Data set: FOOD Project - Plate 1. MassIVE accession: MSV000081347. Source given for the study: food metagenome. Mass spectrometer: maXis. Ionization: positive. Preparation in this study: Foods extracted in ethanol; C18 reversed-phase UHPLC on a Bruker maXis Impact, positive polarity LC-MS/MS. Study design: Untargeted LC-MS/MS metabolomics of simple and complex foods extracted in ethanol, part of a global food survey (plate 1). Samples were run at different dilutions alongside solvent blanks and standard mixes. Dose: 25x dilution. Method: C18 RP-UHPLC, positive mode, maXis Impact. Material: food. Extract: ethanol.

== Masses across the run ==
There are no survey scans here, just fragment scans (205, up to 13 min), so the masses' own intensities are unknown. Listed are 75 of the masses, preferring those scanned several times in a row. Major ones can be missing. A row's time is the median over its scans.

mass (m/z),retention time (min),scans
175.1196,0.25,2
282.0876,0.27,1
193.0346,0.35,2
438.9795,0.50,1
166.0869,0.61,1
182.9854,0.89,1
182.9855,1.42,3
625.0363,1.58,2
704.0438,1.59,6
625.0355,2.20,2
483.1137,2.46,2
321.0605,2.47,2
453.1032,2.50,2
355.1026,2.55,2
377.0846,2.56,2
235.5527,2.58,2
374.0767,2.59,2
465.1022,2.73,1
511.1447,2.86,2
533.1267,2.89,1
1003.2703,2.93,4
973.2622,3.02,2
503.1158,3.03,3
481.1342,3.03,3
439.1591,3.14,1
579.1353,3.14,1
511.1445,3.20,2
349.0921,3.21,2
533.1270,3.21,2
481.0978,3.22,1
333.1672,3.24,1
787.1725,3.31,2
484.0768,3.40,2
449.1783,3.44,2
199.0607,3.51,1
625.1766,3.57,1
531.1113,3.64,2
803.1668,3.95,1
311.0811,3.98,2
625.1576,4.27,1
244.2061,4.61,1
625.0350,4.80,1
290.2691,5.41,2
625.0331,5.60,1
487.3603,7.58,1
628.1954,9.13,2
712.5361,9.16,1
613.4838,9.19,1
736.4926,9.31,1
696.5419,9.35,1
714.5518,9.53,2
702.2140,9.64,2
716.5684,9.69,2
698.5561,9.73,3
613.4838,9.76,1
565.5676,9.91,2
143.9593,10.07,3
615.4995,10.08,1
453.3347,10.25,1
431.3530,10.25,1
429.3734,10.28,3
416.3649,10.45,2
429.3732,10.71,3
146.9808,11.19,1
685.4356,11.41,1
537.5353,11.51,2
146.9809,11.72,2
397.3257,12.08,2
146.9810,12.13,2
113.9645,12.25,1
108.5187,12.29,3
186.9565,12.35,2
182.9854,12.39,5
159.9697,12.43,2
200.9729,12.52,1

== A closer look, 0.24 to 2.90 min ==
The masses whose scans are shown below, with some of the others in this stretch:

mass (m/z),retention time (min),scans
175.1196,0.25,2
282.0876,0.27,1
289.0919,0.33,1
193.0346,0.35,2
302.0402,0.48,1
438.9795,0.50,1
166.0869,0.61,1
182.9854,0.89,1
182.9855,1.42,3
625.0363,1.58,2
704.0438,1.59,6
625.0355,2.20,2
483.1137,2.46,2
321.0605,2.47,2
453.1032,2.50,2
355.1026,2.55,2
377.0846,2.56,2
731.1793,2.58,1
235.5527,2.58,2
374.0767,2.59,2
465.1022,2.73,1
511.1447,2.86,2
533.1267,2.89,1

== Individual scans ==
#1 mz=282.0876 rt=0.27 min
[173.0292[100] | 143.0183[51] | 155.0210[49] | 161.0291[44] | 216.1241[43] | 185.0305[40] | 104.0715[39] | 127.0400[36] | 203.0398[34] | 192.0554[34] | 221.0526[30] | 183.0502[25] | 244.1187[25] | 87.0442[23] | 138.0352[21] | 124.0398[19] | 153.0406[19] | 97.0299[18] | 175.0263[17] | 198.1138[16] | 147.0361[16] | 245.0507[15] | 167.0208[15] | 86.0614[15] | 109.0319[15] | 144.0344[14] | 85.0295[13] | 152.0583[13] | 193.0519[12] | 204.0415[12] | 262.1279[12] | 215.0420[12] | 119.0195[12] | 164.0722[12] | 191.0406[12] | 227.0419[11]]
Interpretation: Small ions: 127.0400 C6H7O3+, 124.0398 C6H6NO2+, 104.0715 C4H10NO2+, 87.0442 C4H7O2+, 85.0295 C4H5O2+. No formula scored well. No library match.

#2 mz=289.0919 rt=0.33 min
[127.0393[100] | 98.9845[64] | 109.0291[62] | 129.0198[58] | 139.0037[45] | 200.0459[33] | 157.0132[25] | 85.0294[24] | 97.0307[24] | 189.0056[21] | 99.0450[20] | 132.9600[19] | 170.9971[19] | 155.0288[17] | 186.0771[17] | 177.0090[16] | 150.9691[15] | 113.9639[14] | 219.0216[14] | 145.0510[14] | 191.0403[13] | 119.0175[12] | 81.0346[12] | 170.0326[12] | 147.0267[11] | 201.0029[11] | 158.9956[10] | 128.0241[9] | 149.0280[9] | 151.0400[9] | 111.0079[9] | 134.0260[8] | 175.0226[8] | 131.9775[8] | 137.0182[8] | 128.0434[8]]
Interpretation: Composition C12H17O8+; not identified further. Confidence 0.95.
Assigned peaks: 157.0132 C6H5O5+ (C6H12O3 lost); 151.0400 C8H7O3+ (C4H10O5 lost); 145.0510 C6H9O4+ (C6H8O4 lost); 129.0198 C5H5O4+ (C7H12O4 lost); 127.0393 C6H7O3+ (C6H10O5 lost); 111.0079 C5H3O3+ (C7H14O5 lost); 109.0291 C6H5O2+ (C6H12O6 lost); 99.0450 C5H7O2+ (C7H10O6 lost); 85.0294 C4H5O2+; 81.0346 C5H5O+

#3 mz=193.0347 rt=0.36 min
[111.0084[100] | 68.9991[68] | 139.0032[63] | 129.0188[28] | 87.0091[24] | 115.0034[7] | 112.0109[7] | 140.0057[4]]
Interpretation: Level 2: Citric acid | C6H8O7 | [M+H]+ | O=C(O)CC(O)(CC(=O)O)C(=O)O Stereochemistry is not determined. Compound class: Carboxylic acids and derivatives.
Assigned peaks: 129.0188 C5H5O4+ (CH2O2 + H2O lost); 115.0034 C4H3O4+ (C2H6O3 lost); 111.0084 C5H3O3+; 87.0091 C3H3O3+ (C3H6O4 lost)

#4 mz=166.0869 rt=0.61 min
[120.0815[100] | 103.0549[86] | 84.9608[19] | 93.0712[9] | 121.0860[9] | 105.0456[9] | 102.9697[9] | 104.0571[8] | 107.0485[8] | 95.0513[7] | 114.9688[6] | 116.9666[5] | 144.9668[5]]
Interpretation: Likely Phenylalanine, NC(Cc1ccccc1)C(=O)O (C9H11NO2, [M+H]+). A better scan would help confirm this. Confidence 0.76.
Assigned peaks: 120.0815 C8H10N+ phenylalanine immonium; 103.0549 C8H7+ (CH5NO2 lost); 93.0712 C7H9+ (*Cc1ccccc1)
Structure candidates for C9H11NO2 [M+H]+, most likely first: 76% Phenylalanine, NC(Cc1ccccc1)C(=O)O; 24% none of these

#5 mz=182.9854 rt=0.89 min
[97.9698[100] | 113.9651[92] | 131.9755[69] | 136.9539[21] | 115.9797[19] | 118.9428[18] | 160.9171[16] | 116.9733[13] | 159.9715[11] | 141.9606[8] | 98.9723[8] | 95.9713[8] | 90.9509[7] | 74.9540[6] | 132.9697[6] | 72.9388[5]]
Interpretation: Reads as inorganic or metal-containing ion. Confidence 0.80.

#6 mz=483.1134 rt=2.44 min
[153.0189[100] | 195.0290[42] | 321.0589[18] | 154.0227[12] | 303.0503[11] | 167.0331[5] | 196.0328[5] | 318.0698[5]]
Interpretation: Tentatively O=C1c2c(O)cc(O)cc2OC(c2cc(O)c(O)c(OC3OC(CO)C(O)C(O)C3O)c2)C1O or a related isomer (C21H22O13, [M+H]+). Confidence 0.50. Class: Flavonoids.
Assigned peaks: 303.0503 C15H11O7+ (C6H12O6 lost); 195.0290 C9H7O5+; 153.0189 C7H5O4+

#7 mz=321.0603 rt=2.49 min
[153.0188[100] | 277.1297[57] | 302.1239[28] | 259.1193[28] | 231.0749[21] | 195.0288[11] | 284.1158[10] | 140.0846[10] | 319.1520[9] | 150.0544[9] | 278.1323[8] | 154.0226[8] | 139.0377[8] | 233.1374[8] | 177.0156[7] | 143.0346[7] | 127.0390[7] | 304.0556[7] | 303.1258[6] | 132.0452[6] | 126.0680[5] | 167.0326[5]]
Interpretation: Likely formula C15H12O8 ([M+H]+, ion C15H13O8+). Some main peaks are unassigned, so the spectrum may be mixed.

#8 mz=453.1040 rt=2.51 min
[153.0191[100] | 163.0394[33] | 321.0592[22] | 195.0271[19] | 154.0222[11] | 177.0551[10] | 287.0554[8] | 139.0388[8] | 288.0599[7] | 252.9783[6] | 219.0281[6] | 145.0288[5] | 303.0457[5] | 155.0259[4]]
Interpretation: No formula scored well. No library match.

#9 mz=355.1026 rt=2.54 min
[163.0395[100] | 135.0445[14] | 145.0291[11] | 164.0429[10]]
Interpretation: Chlorogenic Acid, C16H18O9, [M+H]+, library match (level 2). SMILES O=C(C=Cc1ccc(O)c(O)c1)OC1CC(O)(C(=O)O)CC(O)C1O The spectrum does not separate it from Cryptochlorogenic acid (O=C(C=Cc1ccc(O)c(O)c1)OC1C(O)CC(O)(C(=O)O)CC1O). Belongs to Organic oxygen compounds > Organooxygen compounds.
Assigned peaks: 163.0395 C9H7O3+ (C7H12O6 lost); 145.0291 C9H5O2+; 135.0445 C8H7O2+

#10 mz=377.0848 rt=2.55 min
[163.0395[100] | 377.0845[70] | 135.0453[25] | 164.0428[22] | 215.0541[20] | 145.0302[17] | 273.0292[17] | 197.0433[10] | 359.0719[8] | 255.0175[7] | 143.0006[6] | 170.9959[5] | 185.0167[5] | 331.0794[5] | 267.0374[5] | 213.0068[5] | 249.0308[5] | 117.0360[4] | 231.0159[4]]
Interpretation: Appears at about the same time as scan 9, and the two masses fit one molecule, C16H18O9, as [M+H]+ there and [M+Na]+ here. Tentatively Chlorogenic Acid, O=C(C=Cc1ccc(O)c(O)c1)OC1CC(O)(C(=O)O)CC(O)C1O (C16H18O9, [M+Na]+). Confidence 0.55.
Assigned peaks: 377.0845 C16H18NaO9+ precursor; 331.0794 C15H16NaO7+ (CH2O2 lost); 215.0541 C7H12NaO6+ (C9H6O3 lost); 197.0433 C7H10NaO5+ (C9H8O4 lost); 163.0395 C9H7O3+; 135.0453 C8H7O2+
Structure candidates for C16H18O9 [M+Na]+, most likely first: 55% Chlorogenic Acid, O=C(C=Cc1ccc(O)c(O)c1)OC1CC(O)(C(=O)O)CC(O)C1O; 13% Cryptochlorogenic acid, O=C(C=Cc1ccc(O)c(O)c1)OC1C(O)CC(O)(C(=O)O)CC1O; 5% 1-Caffeoylquinic acid, O=C(C=Cc1ccc(O)c(O)c1)OC1(C(=O)O)CC(O)C(O)C(O)C1; 27% none of these

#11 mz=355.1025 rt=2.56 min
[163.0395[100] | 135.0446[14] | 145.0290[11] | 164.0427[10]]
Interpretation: C16H18O9, seen as [M+H]+. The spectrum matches Chlorogenic Acid, O=C(C=Cc1ccc(O)c(O)c1)OC1CC(O)(C(=O)O)CC(O)C1O (MSI level 2). Alternative with the same formula: Cryptochlorogenic acid (O=C(C=Cc1ccc(O)c(O)c1)OC1C(O)CC(O)(C(=O)O)CC1O). Belongs to Organic oxygen compounds / Organooxygen compounds.
Assigned peaks: 163.0395 C9H7O3+ (C7H12O6 lost); 145.0290 C9H5O2+; 135.0446 C8H7O2+

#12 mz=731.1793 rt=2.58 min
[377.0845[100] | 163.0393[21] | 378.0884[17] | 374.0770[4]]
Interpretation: Comes out with scan 9, and the two masses fit one molecule, C16H18O9, as [M+H]+ there and [2M+Na]+ here. The ion is then C32H36NaO18+.
Assigned peaks: 377.0845 C25H13O4+; 163.0393 C9H7O3+

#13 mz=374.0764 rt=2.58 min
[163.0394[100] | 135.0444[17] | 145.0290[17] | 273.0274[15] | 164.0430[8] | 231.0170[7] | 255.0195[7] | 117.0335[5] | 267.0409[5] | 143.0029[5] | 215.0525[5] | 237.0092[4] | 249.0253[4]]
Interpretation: No formula scored well. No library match.

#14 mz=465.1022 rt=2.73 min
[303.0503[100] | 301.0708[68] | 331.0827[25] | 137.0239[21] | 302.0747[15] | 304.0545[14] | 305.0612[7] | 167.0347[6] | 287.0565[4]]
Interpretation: Composition C21H21O12+; not identified further. Confidence 1.00. Class: Flavonoids.
Assigned peaks: 331.0827 C17H15O7+ (C4H6O5 lost); 303.0503 C15H11O7+ (C6H10O5 lost); 287.0565 C15H11O6+ (C6H10O6 lost); 167.0347 C8H7O4+; 137.0239 C7H5O3+

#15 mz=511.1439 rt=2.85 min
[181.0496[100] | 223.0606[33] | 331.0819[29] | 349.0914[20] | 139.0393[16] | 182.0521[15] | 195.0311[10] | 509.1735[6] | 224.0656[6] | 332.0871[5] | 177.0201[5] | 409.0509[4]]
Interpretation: Neutral losses: C6H10O5 to 349.0914, C6H12O6 to 331.0819. No formula scored well. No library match.

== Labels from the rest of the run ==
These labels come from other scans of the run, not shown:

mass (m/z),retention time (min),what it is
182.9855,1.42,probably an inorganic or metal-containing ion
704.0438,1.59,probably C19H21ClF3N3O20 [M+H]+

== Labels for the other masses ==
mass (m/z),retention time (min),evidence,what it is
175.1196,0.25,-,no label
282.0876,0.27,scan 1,no label
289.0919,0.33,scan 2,C12H17O8+
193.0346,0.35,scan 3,"putatively Citric acid, C6H8O7 [M+H]+"
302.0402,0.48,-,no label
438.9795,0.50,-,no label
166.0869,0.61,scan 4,"likely Phenylalanine, C9H11NO2 [M+H]+"
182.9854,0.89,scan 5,probably an inorganic or metal-containing ion
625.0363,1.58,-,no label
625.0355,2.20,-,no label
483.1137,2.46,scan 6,"tentatively O=C1c2c(O)cc(O)cc2OC(c2cc(O)c(O)c(OC3OC(CO)C(O)C(O)C3O)c2)C1O or an isomer, C21H22O13 [M+H]+"
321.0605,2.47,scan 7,probably C15H12O8 [M+H]+ (the spectrum may be mixed)
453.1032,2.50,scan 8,no label
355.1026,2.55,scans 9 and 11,"putatively Chlorogenic Acid or an isomer, C16H18O9 [M+H]+"
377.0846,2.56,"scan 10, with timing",probably [M+Na]+ of the molecule that gives 355.1026 (putatively Chlorogenic Acid or an isomer)
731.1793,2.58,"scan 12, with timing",probably [2M+Na]+ of the molecule that gives 355.1026 (putatively Chlorogenic Acid or an isomer)
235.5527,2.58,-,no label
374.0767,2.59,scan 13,no label
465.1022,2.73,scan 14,C21H21O12+
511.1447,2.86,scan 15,no label
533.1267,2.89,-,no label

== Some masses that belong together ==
- At 2.55 min, 3 masses probably come from one molecule, putatively Chlorogenic Acid or an isomer (C16H18O9): 355.1026 [M+H]+, 377.0846 [M+Na]+ and 731.1793 [2M+Na]+.